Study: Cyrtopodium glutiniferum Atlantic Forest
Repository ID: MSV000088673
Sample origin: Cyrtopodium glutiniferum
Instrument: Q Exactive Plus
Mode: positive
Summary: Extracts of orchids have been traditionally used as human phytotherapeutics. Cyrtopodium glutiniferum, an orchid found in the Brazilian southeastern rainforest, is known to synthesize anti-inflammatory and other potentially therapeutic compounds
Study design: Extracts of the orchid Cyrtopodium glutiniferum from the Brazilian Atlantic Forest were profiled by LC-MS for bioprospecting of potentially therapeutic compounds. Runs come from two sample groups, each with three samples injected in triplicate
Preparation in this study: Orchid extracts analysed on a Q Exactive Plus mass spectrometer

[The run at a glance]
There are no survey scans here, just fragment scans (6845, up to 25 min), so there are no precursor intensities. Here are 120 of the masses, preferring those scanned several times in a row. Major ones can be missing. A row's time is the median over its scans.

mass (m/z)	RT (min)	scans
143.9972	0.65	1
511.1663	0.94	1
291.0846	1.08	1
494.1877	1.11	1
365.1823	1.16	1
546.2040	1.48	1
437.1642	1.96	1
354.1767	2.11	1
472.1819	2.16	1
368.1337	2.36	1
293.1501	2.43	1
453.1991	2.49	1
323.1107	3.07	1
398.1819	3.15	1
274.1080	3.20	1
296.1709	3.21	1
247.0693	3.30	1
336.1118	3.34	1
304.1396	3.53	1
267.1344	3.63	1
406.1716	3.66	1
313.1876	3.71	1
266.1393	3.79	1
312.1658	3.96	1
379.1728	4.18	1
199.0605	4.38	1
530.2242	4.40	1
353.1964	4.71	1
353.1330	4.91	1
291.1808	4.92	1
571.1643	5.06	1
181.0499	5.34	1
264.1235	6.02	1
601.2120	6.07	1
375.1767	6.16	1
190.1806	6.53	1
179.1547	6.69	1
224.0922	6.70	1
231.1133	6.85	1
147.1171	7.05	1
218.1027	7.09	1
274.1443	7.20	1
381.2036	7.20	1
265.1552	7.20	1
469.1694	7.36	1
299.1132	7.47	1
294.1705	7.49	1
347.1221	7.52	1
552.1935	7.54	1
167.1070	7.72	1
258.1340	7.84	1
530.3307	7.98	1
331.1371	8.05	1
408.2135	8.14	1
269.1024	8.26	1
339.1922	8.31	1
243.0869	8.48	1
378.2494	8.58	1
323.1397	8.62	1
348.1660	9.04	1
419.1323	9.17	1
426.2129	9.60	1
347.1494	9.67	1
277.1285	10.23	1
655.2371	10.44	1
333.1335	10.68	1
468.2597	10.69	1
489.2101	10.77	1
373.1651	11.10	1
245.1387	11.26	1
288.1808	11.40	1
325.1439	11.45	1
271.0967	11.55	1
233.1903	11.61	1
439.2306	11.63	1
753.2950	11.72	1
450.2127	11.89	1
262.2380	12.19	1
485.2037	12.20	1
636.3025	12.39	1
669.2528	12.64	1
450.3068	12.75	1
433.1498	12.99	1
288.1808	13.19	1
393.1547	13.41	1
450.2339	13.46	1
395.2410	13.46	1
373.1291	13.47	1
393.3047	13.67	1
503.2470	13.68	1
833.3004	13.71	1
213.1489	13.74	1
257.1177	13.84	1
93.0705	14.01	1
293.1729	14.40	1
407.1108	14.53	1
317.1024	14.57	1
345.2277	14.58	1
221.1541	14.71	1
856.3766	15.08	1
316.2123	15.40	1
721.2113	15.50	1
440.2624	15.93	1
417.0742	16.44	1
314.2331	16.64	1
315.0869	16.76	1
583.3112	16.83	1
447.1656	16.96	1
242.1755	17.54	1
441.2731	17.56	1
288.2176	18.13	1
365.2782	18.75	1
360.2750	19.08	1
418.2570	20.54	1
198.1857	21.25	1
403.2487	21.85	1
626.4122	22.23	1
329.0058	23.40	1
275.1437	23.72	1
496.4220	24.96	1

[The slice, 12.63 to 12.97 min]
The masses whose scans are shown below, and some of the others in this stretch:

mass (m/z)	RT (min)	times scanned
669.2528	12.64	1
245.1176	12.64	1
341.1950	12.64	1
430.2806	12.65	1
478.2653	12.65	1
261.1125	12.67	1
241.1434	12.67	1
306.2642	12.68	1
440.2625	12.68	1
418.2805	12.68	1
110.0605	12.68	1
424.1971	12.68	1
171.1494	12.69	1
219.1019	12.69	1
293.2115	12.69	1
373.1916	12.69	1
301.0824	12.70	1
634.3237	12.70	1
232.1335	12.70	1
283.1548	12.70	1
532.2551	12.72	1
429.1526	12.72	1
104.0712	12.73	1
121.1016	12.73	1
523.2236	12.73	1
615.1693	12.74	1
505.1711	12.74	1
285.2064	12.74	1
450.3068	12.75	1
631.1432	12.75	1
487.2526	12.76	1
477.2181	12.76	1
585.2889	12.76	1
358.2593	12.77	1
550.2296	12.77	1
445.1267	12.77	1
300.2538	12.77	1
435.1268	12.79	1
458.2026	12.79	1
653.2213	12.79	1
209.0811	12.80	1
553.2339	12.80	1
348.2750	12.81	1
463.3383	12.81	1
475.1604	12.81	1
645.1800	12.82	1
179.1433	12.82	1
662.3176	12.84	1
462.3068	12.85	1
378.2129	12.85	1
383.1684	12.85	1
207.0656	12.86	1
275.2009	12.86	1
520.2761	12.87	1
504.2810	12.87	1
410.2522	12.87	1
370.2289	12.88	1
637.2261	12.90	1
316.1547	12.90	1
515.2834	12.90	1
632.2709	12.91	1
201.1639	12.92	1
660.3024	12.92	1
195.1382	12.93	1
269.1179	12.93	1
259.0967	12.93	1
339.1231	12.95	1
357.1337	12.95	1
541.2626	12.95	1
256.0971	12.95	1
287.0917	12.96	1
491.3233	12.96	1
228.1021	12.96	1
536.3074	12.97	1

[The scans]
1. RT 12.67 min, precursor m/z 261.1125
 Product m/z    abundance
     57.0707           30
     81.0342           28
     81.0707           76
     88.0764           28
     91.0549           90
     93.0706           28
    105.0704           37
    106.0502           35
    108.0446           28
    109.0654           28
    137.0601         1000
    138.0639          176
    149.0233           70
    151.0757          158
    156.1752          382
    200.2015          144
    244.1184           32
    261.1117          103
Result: C15H17O4+; most likely C15H16O4 as [M+H]+. No structure assigned.
Assigned peaks: 261.1117 C15H17O4+ (precursor) | 151.0757 C9H11O2+ (C6H6O2 lost) | 149.0233 C8H5O3+ (C7H12O lost) | 137.0601 C8H9O2+ (C7H8O2 lost) | 91.0549 C7H7+ (C8H10O4 lost) | 81.0707 C6H9+ (C9H8O4 lost)

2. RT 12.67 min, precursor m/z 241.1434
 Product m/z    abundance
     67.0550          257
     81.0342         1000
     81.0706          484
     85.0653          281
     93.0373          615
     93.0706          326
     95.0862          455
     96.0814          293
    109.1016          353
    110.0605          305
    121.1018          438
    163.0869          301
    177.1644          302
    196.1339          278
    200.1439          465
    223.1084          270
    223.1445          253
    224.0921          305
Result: C13H21O4+; most likely C13H20O4 as [M+H]+. No structure assigned.
Assigned peaks: 121.1018 C9H13+ (C4H8O4 lost) | 109.1016 C8H13+ (C5H8O4 lost) | 95.0862 C7H11+ (C6H10O4 lost) | 93.0706 C7H9+ (C6H12O4 lost) | 85.0653 C5H9O+ (C8H12O3 lost) | 81.0706 C6H9+ (C7H12O4 lost) | 81.0342 C5H5O+ (C8H16O3 lost) | 67.0550 C5H7+ (C8H14O4 lost)

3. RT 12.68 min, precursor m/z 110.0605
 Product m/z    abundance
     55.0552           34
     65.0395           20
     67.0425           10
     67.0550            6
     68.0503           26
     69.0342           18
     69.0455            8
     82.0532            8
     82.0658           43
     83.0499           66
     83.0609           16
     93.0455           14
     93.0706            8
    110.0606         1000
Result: Composition C6H8NO+; not identified further.
Assigned peaks: 110.0606 C6H8NO+ (precursor) | 83.0499 C5H7O+ (HCN lost) | 82.0658 C5H8N+ (CO lost) | 69.0342 C4H5O+ (C2H3N lost) | 68.0503 C4H6N+ (C2H2O lost) | 67.0550 C5H7+ (HNCO lost) | 65.0395 C5H5+ (CH3NO lost) | 55.0552 C4H7+ (C2HNO lost)

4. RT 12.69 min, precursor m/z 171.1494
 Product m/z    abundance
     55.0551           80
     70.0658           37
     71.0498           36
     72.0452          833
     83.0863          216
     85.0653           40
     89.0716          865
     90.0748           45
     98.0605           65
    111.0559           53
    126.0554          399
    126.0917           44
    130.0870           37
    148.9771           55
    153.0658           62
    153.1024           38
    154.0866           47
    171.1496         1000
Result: C9H19N2O+; most likely C9H18N2O as [M+H]+. No structure assigned.
Assigned peaks: 171.1496 C9H19N2O+ (precursor) | 126.0917 C7H12NO+ (C2H7N lost) | 98.0605 C5H8NO+ (C4H11N lost) | 89.0716 C3H9N2O+ (C6H10 lost) | 85.0653 C5H9O+ (C4H10N2 lost) | 83.0863 C6H11+ (C3H8N2O lost) | 72.0452 C3H6NO+ (C6H13N lost) | 71.0498 C4H7O+ (C5H12N2 lost) | 70.0658 C4H8N+ (C5H11NO lost) | 55.0551 C4H7+ (C5H12N2O lost)
Chance of each structure for C9H18N2O [M+H]+: 3-Cyclohexyl-1,1-dimethylurea, CN(C)C(=O)NC1CCCCC1, p=0.20 | not listed, p=0.80

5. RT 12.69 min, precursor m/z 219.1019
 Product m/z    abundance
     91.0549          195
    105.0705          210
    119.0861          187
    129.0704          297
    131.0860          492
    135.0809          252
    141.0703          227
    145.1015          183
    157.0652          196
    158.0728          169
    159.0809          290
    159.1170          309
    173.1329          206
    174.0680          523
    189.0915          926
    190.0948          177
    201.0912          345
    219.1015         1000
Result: Composition C13H15O3+; not identified further.
Assigned peaks: 219.1015 C13H15O3+ (precursor) | 201.0912 C13H13O2+ (H2O lost) | 189.0915 C12H13O2+ (CH2O lost) | 174.0680 C11H10O2+• | 159.0809 C11H11O+ (C2H4O2 lost) | 158.0728 C11H10O+• | 157.0652 C11H9O+ (C2H6O2 lost) | 145.1015 C11H13+ (C2H2O3 lost) | 141.0703 C11H9+ (C2H6O3 lost) | 135.0809 C9H11O+ (C4H4O2 lost) | 131.0860 C10H11+ (C3H4O3 lost) | 129.0704 C10H9+ (C3H6O3 lost) | 119.0861 C9H11+ (C4H4O3 lost) | 105.0705 C8H9+ (C5H6O3 lost) | 91.0549 C7H7+ (C6H8O3 lost)

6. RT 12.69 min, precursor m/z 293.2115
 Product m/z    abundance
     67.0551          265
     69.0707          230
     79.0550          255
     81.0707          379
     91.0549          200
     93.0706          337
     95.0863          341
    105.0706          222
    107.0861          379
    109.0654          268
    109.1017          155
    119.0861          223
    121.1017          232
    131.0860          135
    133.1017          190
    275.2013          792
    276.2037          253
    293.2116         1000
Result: Composition C18H29O3+; not identified further. Likely class: Fatty Acyls.
Assigned peaks: 293.2116 C18H29O3+ (precursor) | 275.2013 C18H27O2+ (H2O lost) | 133.1017 C10H13+ (C8H16O3 lost) | 131.0860 C10H11+ (C8H18O3 lost) | 121.1017 C9H13+ (C9H16O3 lost) | 119.0861 C9H11+ (C9H18O3 lost) | 109.1017 C8H13+ (C10H16O3 lost) | 109.0654 C7H9O+ (C11H20O2 lost) | 107.0861 C8H11+ (C10H18O3 lost) | 105.0706 C8H9+ (C10H20O3 lost) | 95.0863 C7H11+ (C11H18O3 lost) | 93.0706 C7H9+ | 91.0549 C7H7+ | 81.0707 C6H9+ | 79.0550 C6H7+ | 69.0707 C5H9+ | 67.0551 C5H7+

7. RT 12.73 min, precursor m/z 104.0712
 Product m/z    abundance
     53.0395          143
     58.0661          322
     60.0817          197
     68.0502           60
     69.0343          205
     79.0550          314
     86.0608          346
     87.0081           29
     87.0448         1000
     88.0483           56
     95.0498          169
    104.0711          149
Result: C4H10NO2+; most likely C4H9NO2 as [M+H]+. No structure assigned.
Assigned peaks: 104.0711 C4H10NO2+ (precursor) | 87.0448 C4H7O2+ (NH3 lost) | 86.0608 C4H8NO+ (H2O lost) | 69.0343 C4H5O+ (H2O + NH3 lost) | 68.0502 C4H6N+ (2 H2O lost) | 60.0817 C3H10N+ (CO2 lost) | 58.0661 C3H8N+ (CH2O2 lost)
Chance of each structure for C4H9NO2 [M+H]+: gamma-Aminobutyric acid, NCCCC(=O)O, p=0.16 | not listed, p=0.84

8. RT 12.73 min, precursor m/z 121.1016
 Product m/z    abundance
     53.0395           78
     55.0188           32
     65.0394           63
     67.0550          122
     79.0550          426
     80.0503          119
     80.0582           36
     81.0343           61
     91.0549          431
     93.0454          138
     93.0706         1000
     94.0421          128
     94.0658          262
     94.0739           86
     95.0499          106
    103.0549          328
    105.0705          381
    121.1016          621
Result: Composition C9H13+; not identified further.
Assigned peaks: 121.1016 C9H13+ (precursor) | 105.0705 C8H9+ (CH4 lost) | 93.0706 C7H9+ (C2H4 lost) | 91.0549 C7H7+ (C2H6 lost) | 79.0550 C6H7+ (C3H6 lost) | 67.0550 C5H7+ (C4H6 lost) | 65.0394 C5H5+ (C4H8 lost) | 53.0395 C4H5+ (C5H8 lost)

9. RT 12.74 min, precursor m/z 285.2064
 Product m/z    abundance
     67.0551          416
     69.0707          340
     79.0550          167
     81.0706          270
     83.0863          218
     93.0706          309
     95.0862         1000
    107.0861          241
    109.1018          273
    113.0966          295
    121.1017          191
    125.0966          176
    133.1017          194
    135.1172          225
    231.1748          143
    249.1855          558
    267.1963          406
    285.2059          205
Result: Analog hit: FA 18:2;O3 | [M+H-H2O]+ | delta -26.0157 | -C2H2. That gives C16H29O4+. Treat the relationship as a lead only.
Assigned peaks: 285.2059 C16H29O4+ (precursor) | 267.1963 C16H27O3+ (H2O lost) | 249.1855 C16H25O2+ (2 H2O lost) | 231.1748 C16H23O+ (3 H2O lost) | 135.1172 C10H15+ (C6H14O4 lost) | 133.1017 C10H13+ | 125.0966 C8H13O+ (C8H16O3 lost) | 121.1017 C9H13+ (C7H16O4 lost) | 109.1018 C8H13+ (C8H16O4 lost) | 107.0861 C8H11+ (C8H18O4 lost) | 95.0862 C7H11+ (C9H18O4 lost) | 93.0706 C7H9+ (C9H20O4 lost) | 83.0863 C6H11+ | 81.0706 C6H9+ | 79.0550 C6H7+ | 69.0707 C5H9+ | 67.0551 C5H7+

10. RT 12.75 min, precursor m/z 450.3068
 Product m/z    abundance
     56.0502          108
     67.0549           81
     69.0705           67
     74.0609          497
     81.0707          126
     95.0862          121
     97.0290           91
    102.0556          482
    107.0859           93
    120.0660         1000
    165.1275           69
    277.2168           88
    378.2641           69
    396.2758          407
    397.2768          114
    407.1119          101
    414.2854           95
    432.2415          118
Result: C22H44NO8+; most likely C22H43NO8 as [M+H]+. No structure assigned.
Assigned peaks: 396.2758 C22H38NO5+ (3 H2O lost) | 165.1275 C11H17O+ | 120.0660 C4H10NO3+ | 107.0859 C8H11+ | 102.0556 C4H8NO2+ | 97.0290 C5H5O2+ | 95.0862 C7H11+ | 81.0707 C6H9+ | 74.0609 C3H8NO+ | 69.0705 C5H9+ | 67.0549 C5H7+ | 56.0502 C3H6N+
Chance of each structure for C22H43NO8 [M+H]+: CCCCCC(O)C(O)CC(O)C(O)CCCCCCCC(=O)NC(C(=O)O)C(C)O (in silico), p=0.12 | not listed, p=0.88

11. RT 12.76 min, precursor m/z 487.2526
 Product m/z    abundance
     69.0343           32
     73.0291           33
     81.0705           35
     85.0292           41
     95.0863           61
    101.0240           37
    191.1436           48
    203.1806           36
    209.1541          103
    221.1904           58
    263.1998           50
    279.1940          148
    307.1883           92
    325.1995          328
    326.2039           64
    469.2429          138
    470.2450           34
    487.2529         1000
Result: C22H40NaO10+; most likely C22H40O10 as [M+Na]+. No structure assigned.
Assigned peaks: 487.2529 C22H40NaO10+ (precursor) | 469.2429 C22H38NaO9+ (H2O lost) | 325.1995 C16H30NaO5+ (C6H10O5 lost) | 279.1940 C15H28NaO3+ | 263.1998 C15H28NaO2+ | 221.1904 C15H25O+ | 209.1541 C13H21O2+ | 203.1806 C15H23+ | 191.1436 C13H19O+ | 101.0240 C4H5O3+ | 95.0863 C7H11+ | 85.0292 C4H5O2+ | 81.0705 C6H9+ | 73.0291 C3H5O2+ | 69.0343 C4H5O+

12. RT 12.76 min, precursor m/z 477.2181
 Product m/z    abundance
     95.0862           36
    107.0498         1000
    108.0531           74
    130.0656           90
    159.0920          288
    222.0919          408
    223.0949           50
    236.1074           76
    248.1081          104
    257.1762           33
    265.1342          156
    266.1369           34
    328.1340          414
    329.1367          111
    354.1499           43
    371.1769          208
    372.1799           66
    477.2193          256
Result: C31H29N2O3+; most likely C31H28N2O3 as [M+H]+. No structure assigned.
Assigned peaks: 477.2193 C31H29N2O3+ (precursor) | 371.1769 C24H23N2O2+ (C7H6O lost) | 354.1499 C24H20NO2+ (C7H9NO lost) | 328.1340 C22H18NO2+ (C9H11NO lost) | 265.1342 C17H17N2O+ | 248.1081 C17H14NO+ | 236.1074 C16H14NO+ | 222.0919 C15H12NO+ | 159.0920 C10H11N2+ | 130.0656 C9H8N+ | 107.0498 C7H7O+

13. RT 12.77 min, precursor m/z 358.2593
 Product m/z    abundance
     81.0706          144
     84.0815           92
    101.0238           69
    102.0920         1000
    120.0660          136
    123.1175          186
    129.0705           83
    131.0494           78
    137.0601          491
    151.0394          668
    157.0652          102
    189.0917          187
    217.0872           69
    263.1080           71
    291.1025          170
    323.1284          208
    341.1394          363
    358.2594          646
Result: Ion formula probably C19H36NO5+. The call may need more than this one scan.
Assigned peaks: 358.2594 C19H36NO5+ (precursor) | 189.0917 C12H13O2+ | 157.0652 C11H9O+ | 151.0394 C8H7O3+ | 137.0601 C8H9O2+ | 131.0494 C9H7O+ | 129.0705 C10H9+ | 123.1175 C9H15+ | 120.0660 C4H10NO3+ | 102.0920 C5H12NO+ | 101.0238 C4H5O3+ | 84.0815 C5H10N+ | 81.0706 C6H9+

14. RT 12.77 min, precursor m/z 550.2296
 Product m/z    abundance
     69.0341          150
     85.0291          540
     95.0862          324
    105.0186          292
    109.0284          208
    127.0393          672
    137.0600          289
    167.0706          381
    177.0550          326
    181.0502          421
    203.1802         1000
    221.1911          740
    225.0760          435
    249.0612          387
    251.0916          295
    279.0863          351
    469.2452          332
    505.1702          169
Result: C27H36NO11+; most likely C27H32O11 as [M+NH4]+. No structure assigned.
Assigned peaks: 249.0612 C9H13O8+ | 225.0760 C11H13O5+ | 221.1911 C15H25O+ | 203.1802 C15H23+ | 181.0502 C9H9O4+ | 177.0550 C10H9O3+ | 167.0706 C9H11O3+ | 137.0600 C8H9O2+ | 127.0393 C6H7O3+ | 109.0284 C6H5O2+ | 105.0186 C3H5O4+ | 95.0862 C7H11+ | 85.0291 C4H5O2+ | 69.0341 C4H5O+

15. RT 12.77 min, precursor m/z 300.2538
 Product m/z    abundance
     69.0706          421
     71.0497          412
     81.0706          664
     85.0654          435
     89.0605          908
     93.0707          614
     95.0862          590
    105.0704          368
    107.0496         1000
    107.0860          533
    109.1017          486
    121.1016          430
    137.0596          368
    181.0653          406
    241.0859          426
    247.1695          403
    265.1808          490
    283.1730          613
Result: Composition C17H34NO3+; not identified further.
Assigned peaks: 137.0596 C8H9O2+ | 121.1016 C9H13+ | 109.1017 C8H13+ (C9H21NO3 lost) | 107.0860 C8H11+ | 107.0496 C7H7O+ | 105.0704 C8H9+ | 95.0862 C7H11+ | 93.0707 C7H9+ | 85.0654 C5H9O+ | 81.0706 C6H9+ | 71.0497 C4H7O+ | 69.0706 C5H9+

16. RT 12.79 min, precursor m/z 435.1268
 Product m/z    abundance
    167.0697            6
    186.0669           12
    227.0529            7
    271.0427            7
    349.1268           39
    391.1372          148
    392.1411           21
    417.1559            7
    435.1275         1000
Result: C19H24NaO10+; most likely C19H24O10 as [M+Na]+. No structure assigned.
Assigned peaks: 435.1275 C19H24NaO10+ (precursor) | 391.1372 C18H24NaO8+ (CO2 lost) | 349.1268 C16H22NaO7+ (C3H2O3 lost) | 227.0529 C8H12NaO6+
Chance of each structure for C19H24O10 [M+Na]+: C=CCc1ccc(OC2OC(COC(=O)CC(=O)O)C(O)C(O)C2O)c(OC)c1, p=0.45 | not listed, p=0.55

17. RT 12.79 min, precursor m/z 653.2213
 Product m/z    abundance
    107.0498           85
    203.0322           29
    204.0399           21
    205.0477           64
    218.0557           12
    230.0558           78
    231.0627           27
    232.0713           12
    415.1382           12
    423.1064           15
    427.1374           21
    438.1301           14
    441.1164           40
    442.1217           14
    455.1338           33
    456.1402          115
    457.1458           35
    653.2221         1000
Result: C32H38NaO13+; most likely C32H38O13 as [M+Na]+. No structure assigned. Likely class: Furanoid lignans.
Assigned peaks: 653.2221 C32H38NaO13+ (precursor) | 456.1402 C22H25NaO9+• | 455.1338 C22H24NaO9+ (C10H14O4 lost) | 438.1301 C22H23NaO8+• | 427.1374 C21H24NaO8+ | 423.1064 C21H20NaO8+ | 415.1382 C20H24NaO8+ | 232.0713 C11H13NaO4+• | 230.0558 C11H11NaO4+• | 218.0557 C10H11NaO4+• | 205.0477 C9H10NaO4+ | 204.0399 C9H9NaO4+• | 203.0322 C9H8NaO4+ | 107.0498 C7H7O+
Chance of each structure for C32H38O13 [M+Na]+: COc1cc(C(O)C(CO)Oc2c(OC)cc(C3OCC(C(=O)c4cc(OC)c(O)c(OC)c4)C3CO)cc2OC)ccc1O, p=0.18 | not listed, p=0.82

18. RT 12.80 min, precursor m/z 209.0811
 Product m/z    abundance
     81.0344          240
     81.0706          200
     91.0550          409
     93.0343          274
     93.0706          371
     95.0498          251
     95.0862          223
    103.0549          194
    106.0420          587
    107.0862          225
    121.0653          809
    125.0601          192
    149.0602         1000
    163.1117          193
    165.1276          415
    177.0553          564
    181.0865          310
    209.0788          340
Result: Composition C11H13O4+; not identified further.
Assigned peaks: 181.0865 C10H13O3+ (CO lost) | 177.0553 C10H9O3+ (CH4O lost) | 149.0602 C9H9O2+ (C2H4O2 lost) | 125.0601 C7H9O2+ (C4H4O2 lost) | 121.0653 C8H9O+ (C3H4O3 lost) | 107.0862 C8H11+ (C3H2O4 lost) | 106.0420 C7H6O+• | 103.0549 C8H7+ (C3H6O4 lost) | 95.0862 C7H11+ (C4H2O4 lost) | 95.0498 C6H7O+ (C5H6O3 lost) | 93.0706 C7H9+ (C4H4O4 lost) | 93.0343 C6H5O+ (C5H8O3 lost) | 91.0550 C7H7+ (C4H6O4 lost) | 81.0706 C6H9+ (C5H4O4 lost) | 81.0344 C5H5O+ (C6H8O3 lost)

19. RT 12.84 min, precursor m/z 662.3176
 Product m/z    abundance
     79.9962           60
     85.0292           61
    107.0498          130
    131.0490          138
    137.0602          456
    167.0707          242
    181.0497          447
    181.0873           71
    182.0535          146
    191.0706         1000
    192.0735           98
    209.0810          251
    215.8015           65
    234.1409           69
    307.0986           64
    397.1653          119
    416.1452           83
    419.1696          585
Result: Fragments with one fitting formula: 107.0498 C7H7O+, 85.0292 C4H5O2+.

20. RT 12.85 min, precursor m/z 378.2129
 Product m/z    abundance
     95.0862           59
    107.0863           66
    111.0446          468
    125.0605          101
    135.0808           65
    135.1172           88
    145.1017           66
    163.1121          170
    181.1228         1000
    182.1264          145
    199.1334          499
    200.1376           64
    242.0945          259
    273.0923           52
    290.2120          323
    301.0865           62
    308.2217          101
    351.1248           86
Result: C17H32NO8+; most likely C17H28O8 as [M+NH4]+. No structure assigned.
Assigned peaks: 199.1334 C11H19O3+ (C6H13NO5 lost) | 181.1228 C11H17O2+ (C6H15NO6 lost) | 163.1121 C11H15O+ | 145.1017 C11H13+ | 135.1172 C10H15+ | 135.0808 C9H11O+ | 125.0605 C7H9O2+ | 111.0446 C6H7O2+ | 107.0863 C8H11+ | 95.0862 C7H11+

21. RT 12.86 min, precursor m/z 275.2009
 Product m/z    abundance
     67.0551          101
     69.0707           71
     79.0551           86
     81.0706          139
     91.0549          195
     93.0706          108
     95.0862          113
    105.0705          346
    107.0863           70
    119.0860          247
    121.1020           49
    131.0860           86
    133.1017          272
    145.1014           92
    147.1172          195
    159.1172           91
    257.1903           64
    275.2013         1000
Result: Composition C18H27O2+; not identified further. Likely class: Fatty Acyls.
Assigned peaks: 275.2013 C18H27O2+ (precursor) | 159.1172 C12H15+ (C6H12O2 lost) | 147.1172 C11H15+ (C7H12O2 lost) | 145.1014 C11H13+ (C7H14O2 lost) | 133.1017 C10H13+ (C8H14O2 lost) | 131.0860 C10H11+ (C8H16O2 lost) | 121.1020 C9H13+ (C9H14O2 lost) | 119.0860 C9H11+ (C9H16O2 lost) | 107.0863 C8H11+ (C10H16O2 lost) | 105.0705 C8H9+ (C10H18O2 lost) | 95.0862 C7H11+ (C11H16O2 lost) | 93.0706 C7H9+ (C11H18O2 lost) | 91.0549 C7H7+ (C11H20O2 lost) | 81.0706 C6H9+ (C12H18O2 lost) | 79.0551 C6H7+ (C12H20O2 lost) | 69.0707 C5H9+ | 67.0551 C5H7+

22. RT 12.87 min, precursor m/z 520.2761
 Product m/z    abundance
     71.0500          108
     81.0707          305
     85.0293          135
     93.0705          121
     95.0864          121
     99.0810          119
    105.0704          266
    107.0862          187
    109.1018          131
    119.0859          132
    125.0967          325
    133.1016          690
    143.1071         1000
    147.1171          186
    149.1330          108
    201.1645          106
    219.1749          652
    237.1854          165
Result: Composition C24H42NO11+; not identified further.
Assigned peaks: 237.1854 C15H25O2+ | 219.1749 C15H23O+ | 201.1645 C15H21+ | 149.1330 C11H17+ | 147.1171 C11H15+ | 143.1071 C8H15O2+ | 133.1016 C10H13+ | 125.0967 C8H13O+ | 119.0859 C9H11+ | 109.1018 C8H13+ | 107.0862 C8H11+ | 105.0704 C8H9+ | 99.0810 C6H11O+ | 95.0864 C7H11+ | 93.0705 C7H9+ | 85.0293 C4H5O2+ | 81.0707 C6H9+ | 71.0500 C4H7O+

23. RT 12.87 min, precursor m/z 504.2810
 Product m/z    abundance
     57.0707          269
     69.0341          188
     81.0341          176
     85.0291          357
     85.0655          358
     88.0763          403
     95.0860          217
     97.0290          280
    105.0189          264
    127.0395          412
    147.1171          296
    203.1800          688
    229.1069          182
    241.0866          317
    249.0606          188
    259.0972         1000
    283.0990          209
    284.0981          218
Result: Ion formula probably C24H42NO10+.
Assigned peaks: 284.0981 C9H18NO9+ | 259.0972 C15H15O4+ | 241.0866 C15H13O3+ | 203.1800 C15H23+ | 147.1171 C11H15+ | 127.0395 C6H7O3+ | 105.0189 C3H5O4+ | 97.0290 C5H5O2+ | 95.0860 C7H11+ | 85.0655 C5H9O+ | 85.0291 C4H5O2+ | 81.0341 C5H5O+ | 69.0341 C4H5O+ | 57.0707 C4H9+

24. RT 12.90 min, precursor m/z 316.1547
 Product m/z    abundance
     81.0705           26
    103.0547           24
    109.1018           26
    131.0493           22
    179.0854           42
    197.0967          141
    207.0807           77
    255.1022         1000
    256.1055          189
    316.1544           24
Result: Composition C18H22NO4+; not identified further.
Assigned peaks: 316.1544 C18H22NO4+ (precursor) | 255.1022 C16H15O3+ (C2H7NO lost) | 207.0807 C15H11O+ | 197.0967 C14H13O+ (C4H9NO3 lost)

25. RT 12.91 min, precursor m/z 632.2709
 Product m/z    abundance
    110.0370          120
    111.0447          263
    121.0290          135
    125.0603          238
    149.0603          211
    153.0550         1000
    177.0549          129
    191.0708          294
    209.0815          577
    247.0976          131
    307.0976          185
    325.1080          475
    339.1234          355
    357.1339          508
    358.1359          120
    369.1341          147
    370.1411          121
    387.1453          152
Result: C32H42NO12+; most likely C32H38O12 as [M+NH4]+. No structure assigned.
Assigned peaks: 387.1453 C21H23O7+ | 369.1341 C21H21O6+ | 339.1234 C20H19O5+ | 325.1080 C19H17O5+ | 307.0976 C19H15O4+ | 247.0976 C14H15O4+ | 209.0815 C11H13O4+ | 191.0708 C11H11O3+ | 177.0549 C10H9O3+ | 153.0550 C8H9O3+ | 149.0603 C9H9O2+ | 125.0603 C7H9O2+ | 121.0290 C7H5O2+ | 111.0447 C6H7O2+ | 110.0370 C6H6O2+•
Chance of each structure for C32H38O12 [M+NH4]+: buddlenol C, COc1cc(C(O)C(CO)Oc2c(OC)cc(C3OCC4C(c5cc(OC)c(O)c(OC)c5)OCC34)cc2OC)ccc1O, p=0.10 | not listed, p=0.90

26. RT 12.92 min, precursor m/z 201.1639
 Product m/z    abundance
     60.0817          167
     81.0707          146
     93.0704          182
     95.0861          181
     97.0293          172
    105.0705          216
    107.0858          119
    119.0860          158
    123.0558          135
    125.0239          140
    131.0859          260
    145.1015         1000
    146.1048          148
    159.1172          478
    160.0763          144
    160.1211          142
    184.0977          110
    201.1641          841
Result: Composition C15H21+; not identified further.
Assigned peaks: 201.1641 C15H21+ (precursor) | 159.1172 C12H15+ (C3H6 lost) | 145.1015 C11H13+ (C4H8 lost) | 131.0859 C10H11+ (C5H10 lost) | 119.0860 C9H11+ (C6H10 lost) | 107.0858 C8H11+ (C7H10 lost) | 105.0705 C8H9+ (C7H12 lost) | 95.0861 C7H11+ (C8H10 lost) | 93.0704 C7H9+ (C8H12 lost) | 81.0707 C6H9+ (C9H12 lost)

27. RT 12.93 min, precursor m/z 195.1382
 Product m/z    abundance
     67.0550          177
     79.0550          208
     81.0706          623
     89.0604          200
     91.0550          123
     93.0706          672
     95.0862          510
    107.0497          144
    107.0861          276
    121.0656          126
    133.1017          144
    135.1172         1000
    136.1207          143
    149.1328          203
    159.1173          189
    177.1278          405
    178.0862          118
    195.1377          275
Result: Composition C12H19O2+; not identified further.
Assigned peaks: 195.1377 C12H19O2+ (precursor) | 177.1278 C12H17O+ (H2O lost) | 159.1173 C12H15+ (2 H2O lost) | 149.1328 C11H17+ (CH2O2 lost) | 135.1172 C10H15+ (C2H4O2 lost) | 133.1017 C10H13+ (C2H6O2 lost) | 121.0656 C8H9O+ (C4H10O lost) | 107.0861 C8H11+ (C4H8O2 lost) | 107.0497 C7H7O+ (C5H12O lost) | 95.0862 C7H11+ (C5H8O2 lost) | 93.0706 C7H9+ (C5H10O2 lost) | 91.0550 C7H7+ (C5H12O2 lost) | 81.0706 C6H9+ (C6H10O2 lost) | 79.0550 C6H7+ (C6H12O2 lost) | 67.0550 C5H7+ (C7H12O2 lost)

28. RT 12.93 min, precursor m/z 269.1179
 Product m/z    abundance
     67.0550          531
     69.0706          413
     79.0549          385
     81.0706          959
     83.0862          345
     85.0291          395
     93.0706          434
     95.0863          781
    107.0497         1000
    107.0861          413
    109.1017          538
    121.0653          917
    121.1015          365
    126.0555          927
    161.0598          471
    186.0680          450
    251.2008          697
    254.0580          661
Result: C17H17O3+; most likely C17H16O3 as [M+H]+. No structure assigned.
Assigned peaks: 186.0680 C12H10O2+• | 161.0598 C10H9O2+ (C7H8O lost) | 121.1015 C9H13+ (C8H4O3 lost) | 121.0653 C8H9O+ (C9H8O2 lost) | 107.0861 C8H11+ (C9H6O3 lost) | 107.0497 C7H7O+ (C10H10O2 lost) | 95.0863 C7H11+ (C10H6O3 lost) | 93.0706 C7H9+ (C10H8O3 lost) | 85.0291 C4H5O2+ (C13H12O lost) | 83.0862 C6H11+ (C11H6O3 lost) | 81.0706 C6H9+ (C11H8O3 lost) | 79.0549 C6H7+ (C11H10O3 lost) | 69.0706 C5H9+ | 67.0550 C5H7+

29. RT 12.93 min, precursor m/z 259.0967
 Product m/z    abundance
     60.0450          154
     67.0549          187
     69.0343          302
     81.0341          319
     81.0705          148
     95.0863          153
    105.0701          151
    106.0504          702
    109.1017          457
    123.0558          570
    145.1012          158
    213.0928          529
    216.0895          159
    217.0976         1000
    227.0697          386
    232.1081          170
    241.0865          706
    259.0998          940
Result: Composition C15H15O4+; not identified further.

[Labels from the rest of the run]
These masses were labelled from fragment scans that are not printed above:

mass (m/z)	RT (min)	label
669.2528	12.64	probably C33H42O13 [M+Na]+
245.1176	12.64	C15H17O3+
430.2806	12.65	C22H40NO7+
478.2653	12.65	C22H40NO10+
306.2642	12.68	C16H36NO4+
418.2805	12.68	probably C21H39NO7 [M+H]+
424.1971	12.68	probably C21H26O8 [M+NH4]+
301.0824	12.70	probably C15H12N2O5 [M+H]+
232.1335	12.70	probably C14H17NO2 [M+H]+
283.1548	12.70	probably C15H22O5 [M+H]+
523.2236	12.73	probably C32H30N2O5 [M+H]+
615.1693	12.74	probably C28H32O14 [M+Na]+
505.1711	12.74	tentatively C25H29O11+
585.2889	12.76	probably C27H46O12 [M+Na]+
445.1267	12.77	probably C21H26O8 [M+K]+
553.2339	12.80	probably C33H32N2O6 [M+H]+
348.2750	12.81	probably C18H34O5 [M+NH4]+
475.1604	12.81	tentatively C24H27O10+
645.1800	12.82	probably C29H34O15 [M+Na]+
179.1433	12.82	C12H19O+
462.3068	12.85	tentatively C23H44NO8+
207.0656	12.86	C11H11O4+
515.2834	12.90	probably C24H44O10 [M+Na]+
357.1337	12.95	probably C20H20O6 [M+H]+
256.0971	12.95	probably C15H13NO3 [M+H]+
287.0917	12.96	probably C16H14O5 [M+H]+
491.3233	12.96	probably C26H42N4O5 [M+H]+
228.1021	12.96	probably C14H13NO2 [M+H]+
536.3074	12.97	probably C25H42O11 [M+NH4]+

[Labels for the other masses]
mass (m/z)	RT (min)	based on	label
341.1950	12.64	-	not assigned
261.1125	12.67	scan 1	probably C15H16O4 [M+H]+
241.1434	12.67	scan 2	probably C13H20O4 [M+H]+
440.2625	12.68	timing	probably [M+Na]+ of the molecule that gives 418.2805 (C21H39NO7)
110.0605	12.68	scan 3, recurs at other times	C6H8NO+ (perhaps background, or a peak's tail)
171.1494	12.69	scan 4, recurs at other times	probably C9H18N2O [M+H]+ (perhaps background, or a peak's tail)
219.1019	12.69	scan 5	C13H15O3+
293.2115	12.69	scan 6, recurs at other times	C18H29O3+ (perhaps background, or a peak's tail)
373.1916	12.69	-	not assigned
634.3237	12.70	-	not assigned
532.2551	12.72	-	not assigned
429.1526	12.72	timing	probably [M+Na]+ of the molecule that gives 424.1971 (C21H26O8)
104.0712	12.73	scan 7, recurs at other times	probably C4H9NO2 [M+H]+ (perhaps background, or a peak's tail)
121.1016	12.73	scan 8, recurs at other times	C9H13+ (perhaps background, or a peak's tail)
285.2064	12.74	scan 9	C16H29O4+
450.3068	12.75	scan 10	probably C22H43NO8 [M+H]+
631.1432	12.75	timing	probably [M+K]+ of the molecule that gives 615.1693 (C28H32O14)
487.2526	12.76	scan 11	probably C22H40O10 [M+Na]+
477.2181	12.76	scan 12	probably C31H28N2O3 [M+H]+
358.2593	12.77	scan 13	tentatively C19H36NO5+
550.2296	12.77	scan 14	probably C27H32O11 [M+NH4]+
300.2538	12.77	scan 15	C17H34NO3+
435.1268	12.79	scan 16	probably C19H24O10 [M+Na]+
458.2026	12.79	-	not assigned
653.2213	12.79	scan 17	probably C32H38O13 [M+Na]+
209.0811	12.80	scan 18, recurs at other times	C11H13O4+ (perhaps background, or a peak's tail)
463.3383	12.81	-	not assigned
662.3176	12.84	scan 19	not assigned
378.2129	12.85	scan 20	probably C17H28O8 [M+NH4]+
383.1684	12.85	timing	probably [M+Na]+ of the molecule that gives 378.2129 (C17H28O8)
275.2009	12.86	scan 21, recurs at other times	C18H27O2+ (perhaps background, or a peak's tail)
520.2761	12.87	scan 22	C24H42NO11+
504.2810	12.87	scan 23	tentatively C24H42NO10+
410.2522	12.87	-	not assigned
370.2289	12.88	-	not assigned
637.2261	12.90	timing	probably [M+Na]+ of the molecule that gives 632.2709 (C32H38O12)
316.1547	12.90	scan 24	C18H22NO4+
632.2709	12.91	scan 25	probably C32H38O12 [M+NH4]+
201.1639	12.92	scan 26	C15H21+
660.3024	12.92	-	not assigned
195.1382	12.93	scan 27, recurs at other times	C12H19O2+ (perhaps background, or a peak's tail)
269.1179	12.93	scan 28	probably C17H16O3 [M+H]+
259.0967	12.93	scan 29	probably C15H15O4+
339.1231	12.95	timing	probably [M+H-H2O]+ of the molecule that gives 357.1337 (C20H20O6)
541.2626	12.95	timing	probably [M+Na]+ of the molecule that gives 536.3074 (C25H42O11)

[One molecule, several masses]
- At 12.68 min, 2 masses probably come from one molecule, C21H39NO7: 418.2805 [M+H]+ and 440.2625 [M+Na]+.
- At 12.68 min, 2 masses probably come from one molecule, C21H26O8: 424.1971 [M+NH4]+ and 429.1526 [M+Na]+.
- At 12.74 min, 2 masses probably come from one molecule, C28H32O14: 615.1693 [M+Na]+ and 631.1432 [M+K]+.
- At 12.85 min, 2 masses probably come from one molecule, C17H28O8: 378.2129 [M+NH4]+ and 383.1684 [M+Na]+.
- At 12.91 min, 2 masses probably come from one molecule, C32H38O12: 632.2709 [M+NH4]+ and 637.2261 [M+Na]+.
- At 12.95 min, 2 masses probably come from one molecule, C20H20O6: 357.1337 [M+H]+ and 339.1231 [M+H-H2O]+.
- At 12.97 min, 2 masses probably come from one molecule, C25H42O11: 536.3074 [M+NH4]+ and 541.2626 [M+Na]+.